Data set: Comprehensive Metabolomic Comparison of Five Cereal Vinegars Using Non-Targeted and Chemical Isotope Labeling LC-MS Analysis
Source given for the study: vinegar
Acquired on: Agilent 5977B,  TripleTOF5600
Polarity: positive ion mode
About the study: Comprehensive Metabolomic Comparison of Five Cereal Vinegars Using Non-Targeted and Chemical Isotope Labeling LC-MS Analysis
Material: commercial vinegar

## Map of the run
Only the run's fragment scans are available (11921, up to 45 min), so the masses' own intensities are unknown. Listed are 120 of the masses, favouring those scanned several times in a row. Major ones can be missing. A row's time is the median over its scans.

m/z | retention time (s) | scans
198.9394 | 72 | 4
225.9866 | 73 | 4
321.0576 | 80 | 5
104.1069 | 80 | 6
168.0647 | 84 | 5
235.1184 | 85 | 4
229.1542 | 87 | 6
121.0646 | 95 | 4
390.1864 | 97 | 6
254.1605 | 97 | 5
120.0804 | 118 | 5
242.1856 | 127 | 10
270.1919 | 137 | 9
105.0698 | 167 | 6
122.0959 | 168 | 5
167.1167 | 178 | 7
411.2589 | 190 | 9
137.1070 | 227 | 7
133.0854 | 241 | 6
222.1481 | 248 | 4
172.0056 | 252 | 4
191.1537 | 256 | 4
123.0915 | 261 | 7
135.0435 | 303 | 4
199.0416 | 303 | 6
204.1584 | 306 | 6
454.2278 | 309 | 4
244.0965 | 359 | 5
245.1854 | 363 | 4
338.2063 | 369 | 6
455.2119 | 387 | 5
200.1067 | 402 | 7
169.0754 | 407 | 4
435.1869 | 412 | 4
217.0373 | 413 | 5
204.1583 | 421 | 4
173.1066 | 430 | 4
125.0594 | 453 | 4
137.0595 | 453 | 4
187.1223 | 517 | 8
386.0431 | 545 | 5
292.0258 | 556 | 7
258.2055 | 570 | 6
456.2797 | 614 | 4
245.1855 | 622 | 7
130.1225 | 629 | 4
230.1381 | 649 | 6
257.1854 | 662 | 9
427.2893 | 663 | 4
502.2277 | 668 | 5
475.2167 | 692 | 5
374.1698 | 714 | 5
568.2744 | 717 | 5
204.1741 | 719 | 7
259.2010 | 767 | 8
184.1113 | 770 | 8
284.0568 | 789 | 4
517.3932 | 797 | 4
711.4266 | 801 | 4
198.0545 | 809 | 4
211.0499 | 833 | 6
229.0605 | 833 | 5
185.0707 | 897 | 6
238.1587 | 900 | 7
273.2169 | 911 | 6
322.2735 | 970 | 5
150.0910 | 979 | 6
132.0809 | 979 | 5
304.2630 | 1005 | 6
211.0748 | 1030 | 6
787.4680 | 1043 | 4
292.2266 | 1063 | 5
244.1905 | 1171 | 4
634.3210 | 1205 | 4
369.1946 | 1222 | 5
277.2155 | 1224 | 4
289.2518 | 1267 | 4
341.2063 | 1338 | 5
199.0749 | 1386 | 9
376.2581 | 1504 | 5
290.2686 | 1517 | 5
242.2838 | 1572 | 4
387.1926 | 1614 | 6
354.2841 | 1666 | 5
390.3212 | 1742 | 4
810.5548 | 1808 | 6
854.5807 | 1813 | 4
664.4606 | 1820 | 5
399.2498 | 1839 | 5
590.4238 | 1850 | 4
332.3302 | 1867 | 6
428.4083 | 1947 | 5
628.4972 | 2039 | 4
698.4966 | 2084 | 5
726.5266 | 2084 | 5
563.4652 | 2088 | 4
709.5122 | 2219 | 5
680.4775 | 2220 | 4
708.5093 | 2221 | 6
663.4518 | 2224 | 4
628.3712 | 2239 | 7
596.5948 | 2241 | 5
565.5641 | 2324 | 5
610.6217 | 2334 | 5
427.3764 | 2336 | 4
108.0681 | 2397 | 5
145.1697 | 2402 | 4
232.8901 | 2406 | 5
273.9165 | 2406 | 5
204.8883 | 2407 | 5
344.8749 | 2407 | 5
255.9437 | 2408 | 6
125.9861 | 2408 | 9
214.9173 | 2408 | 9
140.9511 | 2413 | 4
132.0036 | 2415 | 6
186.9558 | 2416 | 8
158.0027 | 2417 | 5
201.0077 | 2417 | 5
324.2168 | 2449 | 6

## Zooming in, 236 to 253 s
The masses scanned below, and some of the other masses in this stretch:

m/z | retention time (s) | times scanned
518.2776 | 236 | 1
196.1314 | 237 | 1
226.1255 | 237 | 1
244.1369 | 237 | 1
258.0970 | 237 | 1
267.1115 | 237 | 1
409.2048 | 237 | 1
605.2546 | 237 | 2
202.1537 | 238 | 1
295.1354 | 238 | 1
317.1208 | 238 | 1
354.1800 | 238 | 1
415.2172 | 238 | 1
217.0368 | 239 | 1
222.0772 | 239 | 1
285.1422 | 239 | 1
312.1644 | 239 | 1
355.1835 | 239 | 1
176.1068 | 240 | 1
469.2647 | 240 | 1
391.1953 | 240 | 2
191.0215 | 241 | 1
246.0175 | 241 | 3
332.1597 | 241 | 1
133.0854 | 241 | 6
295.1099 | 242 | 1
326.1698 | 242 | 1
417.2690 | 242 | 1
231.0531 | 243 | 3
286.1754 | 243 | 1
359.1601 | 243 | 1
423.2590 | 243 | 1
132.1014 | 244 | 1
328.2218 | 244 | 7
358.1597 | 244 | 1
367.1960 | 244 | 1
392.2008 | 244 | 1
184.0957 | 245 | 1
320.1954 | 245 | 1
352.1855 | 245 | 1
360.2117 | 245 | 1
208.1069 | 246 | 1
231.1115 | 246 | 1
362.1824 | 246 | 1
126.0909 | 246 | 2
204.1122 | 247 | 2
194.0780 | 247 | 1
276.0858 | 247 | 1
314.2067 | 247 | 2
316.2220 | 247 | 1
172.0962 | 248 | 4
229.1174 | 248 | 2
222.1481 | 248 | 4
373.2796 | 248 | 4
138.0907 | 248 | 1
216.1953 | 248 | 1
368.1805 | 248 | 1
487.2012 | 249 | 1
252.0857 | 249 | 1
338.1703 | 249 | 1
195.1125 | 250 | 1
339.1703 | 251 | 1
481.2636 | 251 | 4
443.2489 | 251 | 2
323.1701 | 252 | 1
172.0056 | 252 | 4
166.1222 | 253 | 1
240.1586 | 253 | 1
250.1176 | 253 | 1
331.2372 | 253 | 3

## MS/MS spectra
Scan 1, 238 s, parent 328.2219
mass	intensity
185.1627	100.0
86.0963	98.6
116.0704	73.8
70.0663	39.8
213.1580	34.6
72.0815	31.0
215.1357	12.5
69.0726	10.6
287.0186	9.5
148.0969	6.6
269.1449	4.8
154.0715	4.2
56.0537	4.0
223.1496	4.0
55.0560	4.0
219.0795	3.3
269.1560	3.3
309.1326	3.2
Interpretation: Tentative composition C16H30N3O4+. Another ion of the same compound would help confirm this. Confidence 0.60.
Annotated peaks: 70.0663 C4H8N+; 72.0815 C4H10N+; 86.0963 C5H12N+; 116.0704 C5H10NO2+; 148.0969 C6H14NO3+ (C10H16N2O lost)

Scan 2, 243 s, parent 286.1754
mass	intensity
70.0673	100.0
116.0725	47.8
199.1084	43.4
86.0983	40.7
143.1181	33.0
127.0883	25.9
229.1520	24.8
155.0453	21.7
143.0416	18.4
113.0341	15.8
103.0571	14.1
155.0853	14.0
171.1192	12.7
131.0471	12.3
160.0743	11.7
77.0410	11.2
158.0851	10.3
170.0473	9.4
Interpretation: Ion C13H24N3O4+, likely [M+H]+ of C13H23N3O4; structure open. Some main peaks are unassigned, so the spectrum may be mixed.

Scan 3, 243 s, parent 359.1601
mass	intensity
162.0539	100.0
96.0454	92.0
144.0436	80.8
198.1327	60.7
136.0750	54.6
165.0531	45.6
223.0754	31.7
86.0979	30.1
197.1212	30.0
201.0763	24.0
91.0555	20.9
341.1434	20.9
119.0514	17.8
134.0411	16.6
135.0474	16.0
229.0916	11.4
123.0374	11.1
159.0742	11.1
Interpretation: Tentative composition C15H24N3O7+. The selected precursor is its M+1 isotope peak. Confidence 0.58.

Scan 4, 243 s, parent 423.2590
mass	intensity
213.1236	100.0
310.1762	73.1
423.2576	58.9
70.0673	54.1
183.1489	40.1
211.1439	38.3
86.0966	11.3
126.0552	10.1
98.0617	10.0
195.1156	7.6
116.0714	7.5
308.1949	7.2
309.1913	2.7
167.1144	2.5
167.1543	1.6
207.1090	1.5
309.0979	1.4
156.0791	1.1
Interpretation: Ion C21H35N4O5+, likely [M+H]+ of C21H34N4O5; structure open. Confidence 0.98. Likely class: Polypeptides.
Annotated peaks: 86.0966 C5H12N+; 116.0714 C5H10NO2+; 126.0552 C6H8NO2+; 183.1489 C10H19N2O+; 195.1156 C15H15+; 211.1439 C11H19N2O2+; 213.1236 C10H17N2O3+; 308.1949 C16H26N3O3+ (C5H9NO2 lost); 310.1762 C15H24N3O4+ (C6H11NO lost); 423.2576 C21H35N4O5+ (precursor)
Candidates for C21H34N4O5 [M+H]+, with the chance of each: CC(C)CC(N)C(=O)N1CCCC1C(=O)N1CCCC1C(=O)N1CCCC1C(=O)O (in silico), p=0.12; CCC(C)C(N)C(=O)N1CCCC1C(=O)N1CCCC1C(=O)N1CCCC1C(=O)O (in silico), p=0.09; something else, p=0.79

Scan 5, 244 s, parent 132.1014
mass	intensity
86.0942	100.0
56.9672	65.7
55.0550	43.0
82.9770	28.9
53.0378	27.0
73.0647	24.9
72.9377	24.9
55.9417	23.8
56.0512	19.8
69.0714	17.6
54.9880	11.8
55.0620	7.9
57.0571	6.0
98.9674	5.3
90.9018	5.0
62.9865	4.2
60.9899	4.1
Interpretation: Composition C6H14NO2+; not identified further.

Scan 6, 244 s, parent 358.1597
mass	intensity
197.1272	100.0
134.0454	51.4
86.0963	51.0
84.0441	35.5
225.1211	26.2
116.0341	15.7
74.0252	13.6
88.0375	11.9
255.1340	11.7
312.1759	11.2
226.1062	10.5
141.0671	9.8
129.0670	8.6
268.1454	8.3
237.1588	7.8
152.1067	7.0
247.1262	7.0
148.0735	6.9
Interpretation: Ion C15H24N3O7+, likely [M+H]+ of C15H23N3O7; structure open. Confidence 0.88.
Annotated peaks: 84.0441 C4H6NO+; 86.0963 C5H12N+; 116.0341 C4H6NO3+; 129.0670 C5H9N2O2+; 134.0454 C4H8NO4+; 152.1067 C9H14NO+; 226.1062 C11H16NO4+ (C4H8N2O3 lost); 237.1588 C13H21N2O2+ (C2H3NO5 lost); 255.1340 C12H19N2O4+ (C3H5NO3 lost)
Candidates, with the chance of each: CC(C)CC(NC(=O)C1CCC(=O)N1)C(=O)NC(CC(=O)O)C(=O)O as [M+H]+ (in silico), p=0.16; Glu-Leu-Asp, CC(C)CC(NC(=O)C(N)CCC(=O)O)C(=O)NC(CC(=O)O)C(=O)O as [M+H-H2O]+, p=0.04; something else, p=0.80

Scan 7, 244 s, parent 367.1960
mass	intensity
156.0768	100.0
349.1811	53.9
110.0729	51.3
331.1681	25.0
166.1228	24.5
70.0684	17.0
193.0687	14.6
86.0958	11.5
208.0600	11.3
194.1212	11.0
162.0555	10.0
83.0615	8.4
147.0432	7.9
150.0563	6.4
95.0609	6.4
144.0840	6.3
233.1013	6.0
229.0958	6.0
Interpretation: Small ions: 95.0609 C5H7N2+, 86.0958 C5H12N+, 83.0615 C4H7N2+.

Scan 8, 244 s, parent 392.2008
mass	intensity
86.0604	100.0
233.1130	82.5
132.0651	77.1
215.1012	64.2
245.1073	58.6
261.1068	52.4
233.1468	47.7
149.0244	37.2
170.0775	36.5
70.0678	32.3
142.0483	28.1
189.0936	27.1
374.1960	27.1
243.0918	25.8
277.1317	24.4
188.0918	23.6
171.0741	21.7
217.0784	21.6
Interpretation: Ion C19H27N4O5+, likely [M+H]+ of C19H26N4O5; structure open. The selected precursor is its M+1 isotope peak. Confidence 0.80.

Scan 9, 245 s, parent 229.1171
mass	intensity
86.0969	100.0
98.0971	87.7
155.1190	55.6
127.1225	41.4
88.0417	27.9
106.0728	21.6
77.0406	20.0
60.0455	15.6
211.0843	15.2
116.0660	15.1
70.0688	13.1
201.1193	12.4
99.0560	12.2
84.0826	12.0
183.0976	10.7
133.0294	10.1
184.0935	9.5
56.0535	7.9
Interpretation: Ion C10H17N2O4+, likely [M+H]+ of C10H16N2O4; structure open. Confidence 0.92. Likely class: Carboxylic acids and derivatives.
Annotated peaks: 60.0455 C2H6NO+ (C8H11NO3 lost); 86.0969 C5H12N+ (C5H5NO4 lost); 98.0971 C6H12N+ (C4H5NO4 lost); 99.0560 C4H7N2O+ (C6H10O3 lost); 127.1225 C7H15N2+ (C3H2O4 lost); 133.0294 C8H5O2+; 155.1190 C8H15N2O+ (C2H2O3 lost); 211.0843 C10H13NO4+•

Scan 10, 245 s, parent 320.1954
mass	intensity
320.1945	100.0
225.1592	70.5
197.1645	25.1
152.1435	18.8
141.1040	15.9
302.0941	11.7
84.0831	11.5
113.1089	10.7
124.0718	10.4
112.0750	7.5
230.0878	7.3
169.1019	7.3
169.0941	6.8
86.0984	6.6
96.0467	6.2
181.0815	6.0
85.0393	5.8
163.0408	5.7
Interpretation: Small ions: 169.1019 C13H13+, 152.1435 C10H18N+, 85.0393 C3H5N2O+. Formula candidates: C17H26N3O3+ 0.18.

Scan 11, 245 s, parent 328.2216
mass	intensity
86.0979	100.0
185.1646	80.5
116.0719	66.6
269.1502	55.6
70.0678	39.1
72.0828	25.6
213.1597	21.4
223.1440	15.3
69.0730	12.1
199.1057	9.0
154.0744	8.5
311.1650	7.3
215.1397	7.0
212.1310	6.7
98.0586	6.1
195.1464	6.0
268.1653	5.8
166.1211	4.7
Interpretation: Composition C16H30N3O4+; not identified further. Confidence 1.00. Likely class: Carboxylic acids and derivatives.
Annotated peaks: 116.0719 C5H10NO2+; 185.1646 C10H21N2O+ (C6H9NO3 lost); 213.1597 C11H21N2O2+ (C5H9NO2 lost); 215.1397 C10H19N2O3+ (C6H11NO lost); 223.1440 C12H19N2O2+ (C4H11NO2 lost); 268.1653 C13H22N3O3+ (C3H8O lost); 269.1502 C13H21N2O4+ (C3H9N lost)

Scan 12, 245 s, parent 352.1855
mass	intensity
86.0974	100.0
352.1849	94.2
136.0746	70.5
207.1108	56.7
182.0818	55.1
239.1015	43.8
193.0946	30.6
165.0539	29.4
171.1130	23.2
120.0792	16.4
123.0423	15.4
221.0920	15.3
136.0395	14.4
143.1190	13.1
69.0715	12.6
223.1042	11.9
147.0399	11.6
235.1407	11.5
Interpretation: Tentatively Leu-Gly-Tyr, CC(C)CC(N)C(=O)NCC(=O)NC(Cc1ccc(O)cc1)C(=O)O or a related isomer (C17H25N3O5, [M+H]+). Confidence 0.52. Likely class: Polypeptides.
Annotated peaks: 86.0974 C5H12N+; 123.0423 C5H5N3O+•; 136.0395 C7H6NO2+; 143.1190 C7H15N2O+; 147.0399 C4H7N2O4+; 165.0539 C9H9O3+ (C8H17N3O2 lost); 171.1130 C8H15N2O2+ (C9H11NO3 lost); 182.0818 C9H12NO3+ (C8H14N2O2 lost); 221.0920 C11H13N2O3+ (C6H13NO2 lost); 239.1015 C11H15N2O4+ (C6H11NO lost); 352.1849 C17H26N3O5+ (precursor)
Candidates for C17H25N3O5 [M+H]+, with the chance of each: Leu-Gly-Tyr, CC(C)CC(N)C(=O)NCC(=O)NC(Cc1ccc(O)cc1)C(=O)O, p=0.29; Ile-Gly-Tyr, CCC(C)C(N)C(=O)NCC(=O)NC(Cc1ccc(O)cc1)C(=O)O, p=0.07; Gly-Leu-Tyr, CC(C)CC(NC(=O)CN)C(=O)NC(Cc1ccc(O)cc1)C(=O)O, p=0.04; something else, p=0.60

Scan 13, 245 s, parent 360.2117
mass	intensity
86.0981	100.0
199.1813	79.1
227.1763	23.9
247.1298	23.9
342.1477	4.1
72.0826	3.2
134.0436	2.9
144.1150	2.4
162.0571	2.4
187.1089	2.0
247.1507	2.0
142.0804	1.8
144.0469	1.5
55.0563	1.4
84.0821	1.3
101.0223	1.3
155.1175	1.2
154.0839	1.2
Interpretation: Tentative composition C16H30N3O6+. This spectrum alone may not be enough to confirm it. Confidence 0.75.
Annotated peaks: 199.1813 C11H23N2O+ (C5H7NO5 lost); 227.1763 C12H23N2O2+ (C4H7NO4 lost); 247.1298 C10H19N2O5+ (C6H11NO lost)

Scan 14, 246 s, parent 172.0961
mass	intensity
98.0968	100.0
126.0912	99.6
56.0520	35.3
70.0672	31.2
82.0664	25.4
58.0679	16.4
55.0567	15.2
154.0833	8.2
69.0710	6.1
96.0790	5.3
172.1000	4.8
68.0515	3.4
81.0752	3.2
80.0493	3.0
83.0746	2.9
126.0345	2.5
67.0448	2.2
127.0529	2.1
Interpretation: Ion C8H14NO3+, likely [M+H]+ of C8H13NO3; structure open. Confidence 0.88.
Annotated peaks: 69.0710 C5H9+ (C3H5NO3 lost); 98.0968 C6H12N+ (C2H2O3 lost); 126.0912 C7H12NO+ (CH2O2 lost)

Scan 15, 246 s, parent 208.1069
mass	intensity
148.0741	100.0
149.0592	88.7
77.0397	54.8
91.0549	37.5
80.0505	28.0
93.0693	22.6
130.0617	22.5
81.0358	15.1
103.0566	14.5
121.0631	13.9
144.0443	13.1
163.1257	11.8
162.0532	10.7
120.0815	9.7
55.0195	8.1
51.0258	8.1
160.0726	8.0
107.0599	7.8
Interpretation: Ion C10H14N3O2+, likely [M+H]+ of C10H13N3O2; structure open. Confidence 0.76.
Annotated peaks: 77.0397 C6H5+ (C4H9N3O2 lost); 80.0505 C5H6N+ (C5H8N2O2 lost); 91.0549 C7H7+ (C3H7N3O2 lost); 93.0693 C7H9+ (C3H5N3O2 lost); 107.0599 C6H7N2+ (C4H7NO2 lost); 120.0815 C8H10N+ (C2H4N2O2 lost); 121.0631 C6H7N3+•; 130.0617 C4H8N3O2+ (C6H6 lost); 144.0443 C9H6NO+; 149.0592 C9H9O2+ (CH5N3 lost)

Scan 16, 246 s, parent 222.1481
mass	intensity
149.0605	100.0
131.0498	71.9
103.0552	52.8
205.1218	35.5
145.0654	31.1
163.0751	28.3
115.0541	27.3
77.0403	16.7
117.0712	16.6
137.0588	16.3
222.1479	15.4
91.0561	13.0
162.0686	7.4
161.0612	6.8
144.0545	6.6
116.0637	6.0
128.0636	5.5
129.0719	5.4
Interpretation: Composition C13H20NO2+; not identified further. Confidence 1.00. Likely class: Tetrahydroisoquinolines.
Annotated peaks: 103.0552 C8H7+ (C5H13NO2 lost); 115.0541 C9H7+; 137.0588 C8H9O2+ (C5H11N lost); 145.0654 C10H9O+; 149.0605 C9H9O2+ (C4H11N lost); 163.0751 C10H11O2+ (C3H9N lost); 205.1218 C13H17O2+ (NH3 lost); 222.1479 C13H20NO2+ (precursor)

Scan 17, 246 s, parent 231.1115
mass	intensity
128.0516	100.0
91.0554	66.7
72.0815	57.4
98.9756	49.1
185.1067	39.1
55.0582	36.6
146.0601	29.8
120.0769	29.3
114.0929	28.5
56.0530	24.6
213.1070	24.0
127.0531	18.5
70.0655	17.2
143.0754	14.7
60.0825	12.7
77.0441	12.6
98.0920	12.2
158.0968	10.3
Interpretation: Ion C13H15N2O2+, likely [M+H]+ of C13H14N2O2; structure open. Some main peaks are unassigned, so the spectrum may be mixed.

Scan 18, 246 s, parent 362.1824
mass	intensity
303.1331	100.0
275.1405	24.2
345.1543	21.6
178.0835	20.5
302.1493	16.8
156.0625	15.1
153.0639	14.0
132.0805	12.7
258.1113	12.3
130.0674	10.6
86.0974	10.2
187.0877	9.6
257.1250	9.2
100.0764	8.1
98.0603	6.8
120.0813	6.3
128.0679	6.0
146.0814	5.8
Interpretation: Small ions: 146.0814 C6H12NO3+, 132.0805 C9H10N+, 120.0813 C8H10N+, 100.0764 C5H10NO+, 86.0974 C5H12N+.

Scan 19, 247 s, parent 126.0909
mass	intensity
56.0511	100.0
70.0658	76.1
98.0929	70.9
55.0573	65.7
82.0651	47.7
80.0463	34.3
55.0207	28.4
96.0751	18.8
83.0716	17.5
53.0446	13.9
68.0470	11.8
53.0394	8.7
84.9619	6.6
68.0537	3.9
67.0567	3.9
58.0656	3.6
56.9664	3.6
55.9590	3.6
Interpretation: Composition C7H12NO+; not identified further. May be an in-source fragment. Some main peaks are unassigned, so the spectrum may be mixed.

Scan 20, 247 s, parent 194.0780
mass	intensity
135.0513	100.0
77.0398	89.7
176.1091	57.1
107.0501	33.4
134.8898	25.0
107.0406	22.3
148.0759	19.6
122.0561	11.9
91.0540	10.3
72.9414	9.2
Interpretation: Composition C8H13NNaO3+; not identified further. Another ion of the same compound would help confirm this.

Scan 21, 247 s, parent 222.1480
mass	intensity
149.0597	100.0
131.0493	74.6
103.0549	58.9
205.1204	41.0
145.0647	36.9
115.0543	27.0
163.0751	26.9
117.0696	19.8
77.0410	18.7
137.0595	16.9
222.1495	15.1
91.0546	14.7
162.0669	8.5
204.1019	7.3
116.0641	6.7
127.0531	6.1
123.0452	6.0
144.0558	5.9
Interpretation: Composition C13H20NO2+; not identified further. Confidence 1.00. Likely class: Tetrahydroisoquinolines.
Annotated peaks: 91.0546 C7H7+ (C6H13NO2 lost); 103.0549 C8H7+ (C5H13NO2 lost); 115.0543 C9H7+; 117.0696 C9H9+ (C4H11NO2 lost); 123.0452 C7H7O2+ (C6H13N lost); 137.0595 C8H9O2+ (C5H11N lost); 145.0647 C10H9O+; 149.0597 C9H9O2+ (C4H11N lost); 163.0751 C10H11O2+ (C3H9N lost); 222.1495 C13H20NO2+ (precursor)

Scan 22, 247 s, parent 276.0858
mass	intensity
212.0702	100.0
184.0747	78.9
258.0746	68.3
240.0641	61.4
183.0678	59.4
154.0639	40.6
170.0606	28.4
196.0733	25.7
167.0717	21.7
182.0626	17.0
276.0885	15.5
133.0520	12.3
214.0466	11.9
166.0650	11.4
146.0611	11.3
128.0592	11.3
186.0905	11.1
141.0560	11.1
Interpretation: Best formula C14H13NO5 as [M+H]+; not identified further.
Annotated peaks: 133.0520 C8H7NO+•; 146.0611 C9H8NO+ (C5H6O4 lost); 166.0650 C12H8N+ (C2H6O5 lost); 170.0606 C11H8NO+ (C3H6O4 lost); 183.0678 C12H9NO+•; 184.0747 C12H10NO+ (C2H4O4 lost); 186.0905 C12H12NO+ (C2H2O4 lost); 196.0733 C10H12O4+•; 212.0702 C13H10NO2+ (CH2O2 + H2O lost); 240.0641 C14H10NO3+ (2 H2O lost); 258.0746 C14H12NO4+ (H2O lost); 276.0885 C14H14NO5+ (precursor)

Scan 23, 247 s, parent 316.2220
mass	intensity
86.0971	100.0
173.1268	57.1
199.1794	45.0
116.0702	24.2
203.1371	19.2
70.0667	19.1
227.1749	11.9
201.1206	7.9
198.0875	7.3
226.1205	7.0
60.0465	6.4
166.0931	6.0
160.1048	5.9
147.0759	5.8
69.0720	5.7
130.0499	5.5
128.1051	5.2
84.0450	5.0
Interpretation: Ion C15H30N3O4+, likely [M+H]+ of C15H29N3O4; structure open. Confidence 0.95.
Annotated peaks: 84.0450 C4H6NO+; 86.0971 C5H12N+; 116.0702 C5H10NO2+; 130.0499 C5H8NO3+ (C10H22N2O lost); 147.0759 C5H11N2O3+ (C10H19NO lost); 199.1794 C11H23N2O+ (C4H7NO3 lost); 227.1749 C12H23N2O2+ (C3H7NO2 lost)

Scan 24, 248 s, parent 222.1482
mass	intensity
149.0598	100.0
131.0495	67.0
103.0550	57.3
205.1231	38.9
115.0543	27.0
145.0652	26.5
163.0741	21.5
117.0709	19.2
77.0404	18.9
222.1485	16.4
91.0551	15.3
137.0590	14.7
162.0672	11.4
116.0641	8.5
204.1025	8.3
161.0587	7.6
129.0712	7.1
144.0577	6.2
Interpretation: Composition C13H20NO2+; not identified further. Confidence 1.00. Likely class: Tetrahydroisoquinolines.
Annotated peaks: 91.0551 C7H7+ (C6H13NO2 lost); 103.0550 C8H7+ (C5H13NO2 lost); 115.0543 C9H7+; 117.0709 C9H9+ (C4H11NO2 lost); 137.0590 C8H9O2+ (C5H11N lost); 145.0652 C10H9O+; 149.0598 C9H9O2+ (C4H11N lost); 162.0672 C10H10O2+•; 205.1231 C13H17O2+ (NH3 lost); 222.1485 C13H20NO2+ (precursor)

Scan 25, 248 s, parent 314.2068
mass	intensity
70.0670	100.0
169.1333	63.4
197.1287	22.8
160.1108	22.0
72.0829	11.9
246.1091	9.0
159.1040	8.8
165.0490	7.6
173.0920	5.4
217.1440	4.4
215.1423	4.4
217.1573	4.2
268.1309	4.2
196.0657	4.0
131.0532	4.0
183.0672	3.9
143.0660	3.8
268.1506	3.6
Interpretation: Composition C15H28N3O4+; not identified further. A better scan would help confirm this.

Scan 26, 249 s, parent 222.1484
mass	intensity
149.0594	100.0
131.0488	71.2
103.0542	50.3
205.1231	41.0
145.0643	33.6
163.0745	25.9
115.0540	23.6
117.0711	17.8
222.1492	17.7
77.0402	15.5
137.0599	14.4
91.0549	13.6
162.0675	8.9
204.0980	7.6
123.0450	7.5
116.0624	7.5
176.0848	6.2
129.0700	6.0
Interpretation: Composition C13H20NO2+; not identified further. Confidence 1.00. Likely class: Tetrahydroisoquinolines.
Annotated peaks: 91.0549 C7H7+ (C6H13NO2 lost); 103.0542 C8H7+ (C5H13NO2 lost); 115.0540 C9H7+; 117.0711 C9H9+ (C4H11NO2 lost); 123.0450 C7H7O2+ (C6H13N lost); 129.0700 C10H9+; 137.0599 C8H9O2+ (C5H11N lost); 145.0643 C10H9O+; 149.0594 C9H9O2+ (C4H11N lost); 163.0745 C10H11O2+ (C3H9N lost); 205.1231 C13H17O2+ (NH3 lost); 222.1492 C13H20NO2+ (precursor)

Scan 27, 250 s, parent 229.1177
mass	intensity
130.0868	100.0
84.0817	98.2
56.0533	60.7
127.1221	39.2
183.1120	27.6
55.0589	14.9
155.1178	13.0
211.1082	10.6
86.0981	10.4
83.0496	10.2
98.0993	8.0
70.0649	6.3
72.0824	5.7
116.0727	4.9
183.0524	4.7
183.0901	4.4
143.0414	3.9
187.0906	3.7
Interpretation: Composition C10H17N2O4+; not identified further. Confidence 1.00. Likely class: Carboxylic acids and derivatives.
Annotated peaks: 70.0649 C4H8N+ (C6H9NO4 lost); 83.0496 C5H7O+ (C5H10N2O3 lost); 84.0817 C5H10N+ (C5H7NO4 lost); 127.1221 C7H15N2+ (C3H2O4 lost); 130.0868 C6H12NO2+ (C4H5NO2 lost); 155.1178 C8H15N2O+ (C2H2O3 lost); 183.1120 C9H15N2O2+ (CH2O2 lost); 211.1082 C10H15N2O3+ (H2O lost)

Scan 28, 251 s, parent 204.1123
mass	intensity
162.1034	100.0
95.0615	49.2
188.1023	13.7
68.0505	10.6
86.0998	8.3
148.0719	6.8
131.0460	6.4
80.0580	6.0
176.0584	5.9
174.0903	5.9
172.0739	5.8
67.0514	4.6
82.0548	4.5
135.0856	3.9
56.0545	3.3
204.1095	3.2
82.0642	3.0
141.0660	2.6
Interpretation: Ion C11H14N3O+, likely [M+H]+ of C11H13N3O; structure open. A better scan would help confirm this. Confidence 0.81.
Annotated peaks: 68.0505 C4H6N+ (C7H8N2O lost); 95.0615 C5H7N2+ (C6H7NO lost); 162.1034 C9H12N3+ (C2H2O lost)

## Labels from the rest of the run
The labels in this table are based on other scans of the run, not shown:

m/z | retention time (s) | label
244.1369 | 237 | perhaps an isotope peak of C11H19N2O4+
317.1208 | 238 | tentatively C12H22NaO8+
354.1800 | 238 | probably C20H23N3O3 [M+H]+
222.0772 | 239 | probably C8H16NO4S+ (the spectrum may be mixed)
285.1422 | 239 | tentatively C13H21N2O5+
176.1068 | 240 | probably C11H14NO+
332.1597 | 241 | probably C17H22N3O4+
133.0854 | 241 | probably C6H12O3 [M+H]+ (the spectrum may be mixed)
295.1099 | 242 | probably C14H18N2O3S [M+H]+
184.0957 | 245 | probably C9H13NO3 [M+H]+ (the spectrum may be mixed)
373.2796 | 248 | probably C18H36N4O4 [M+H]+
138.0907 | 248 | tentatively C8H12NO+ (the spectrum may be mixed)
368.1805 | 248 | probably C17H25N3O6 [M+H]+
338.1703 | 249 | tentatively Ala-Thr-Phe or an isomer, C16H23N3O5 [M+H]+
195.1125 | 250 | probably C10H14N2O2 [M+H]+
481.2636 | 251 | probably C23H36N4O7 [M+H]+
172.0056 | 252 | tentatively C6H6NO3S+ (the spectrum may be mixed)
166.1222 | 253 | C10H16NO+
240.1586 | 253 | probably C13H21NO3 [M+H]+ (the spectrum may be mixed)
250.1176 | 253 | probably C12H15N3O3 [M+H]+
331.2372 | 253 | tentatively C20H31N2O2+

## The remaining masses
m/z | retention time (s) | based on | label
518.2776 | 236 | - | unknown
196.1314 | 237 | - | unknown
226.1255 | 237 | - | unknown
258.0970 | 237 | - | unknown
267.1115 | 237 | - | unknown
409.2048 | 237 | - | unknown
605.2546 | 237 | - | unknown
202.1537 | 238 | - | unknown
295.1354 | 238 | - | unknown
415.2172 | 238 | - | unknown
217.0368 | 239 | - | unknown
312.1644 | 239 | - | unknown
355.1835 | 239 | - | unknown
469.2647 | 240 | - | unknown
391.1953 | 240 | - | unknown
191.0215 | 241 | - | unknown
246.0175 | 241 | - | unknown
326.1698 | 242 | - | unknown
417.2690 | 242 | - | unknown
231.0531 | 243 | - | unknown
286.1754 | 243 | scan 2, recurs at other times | probably C13H23N3O4 [M+H]+ (the spectrum may be mixed) (perhaps background, or a peak's tail)
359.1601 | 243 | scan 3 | perhaps an isotope peak of C15H24N3O7+
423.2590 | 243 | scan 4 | probably C21H34N4O5 [M+H]+
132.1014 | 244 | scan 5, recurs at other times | probably C6H14NO2+ (perhaps background, or a peak's tail)
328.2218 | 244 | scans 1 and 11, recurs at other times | tentatively C16H30N3O4+ (perhaps background, or a peak's tail)
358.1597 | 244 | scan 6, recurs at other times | probably C15H23N3O7 [M+H]+ (perhaps background, or a peak's tail)
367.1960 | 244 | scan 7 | unknown
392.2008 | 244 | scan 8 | perhaps an isotope peak of C19H27N4O5+
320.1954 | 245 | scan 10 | unknown
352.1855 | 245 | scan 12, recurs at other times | tentatively Leu-Gly-Tyr or an isomer, C17H25N3O5 [M+H]+ (perhaps background, or a peak's tail)
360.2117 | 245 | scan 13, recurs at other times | tentatively C16H30N3O6+ (perhaps background, or a peak's tail)
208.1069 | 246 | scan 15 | probably C10H13N3O2 [M+H]+
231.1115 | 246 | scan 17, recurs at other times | probably C13H14N2O2 [M+H]+ (the spectrum may be mixed) (perhaps background, or a peak's tail)
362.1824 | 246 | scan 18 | unknown
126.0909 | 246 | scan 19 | probably C7H12NO+ (the spectrum may be mixed)
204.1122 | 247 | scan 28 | probably C11H13N3O [M+H]+
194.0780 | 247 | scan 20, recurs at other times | probably C8H13NNaO3+ (perhaps background, or a peak's tail)
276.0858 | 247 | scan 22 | probably C14H13NO5 [M+H]+
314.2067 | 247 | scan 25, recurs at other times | probably C15H28N3O4+ (perhaps background, or a peak's tail)
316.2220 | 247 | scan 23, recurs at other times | probably C15H29N3O4 [M+H]+ (perhaps background, or a peak's tail)
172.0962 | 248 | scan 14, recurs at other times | probably C8H13NO3 [M+H]+ (perhaps background, or a peak's tail)
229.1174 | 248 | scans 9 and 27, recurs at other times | probably C10H16N2O4 [M+H]+ (perhaps background, or a peak's tail)
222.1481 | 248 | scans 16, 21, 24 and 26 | C13H20NO2+
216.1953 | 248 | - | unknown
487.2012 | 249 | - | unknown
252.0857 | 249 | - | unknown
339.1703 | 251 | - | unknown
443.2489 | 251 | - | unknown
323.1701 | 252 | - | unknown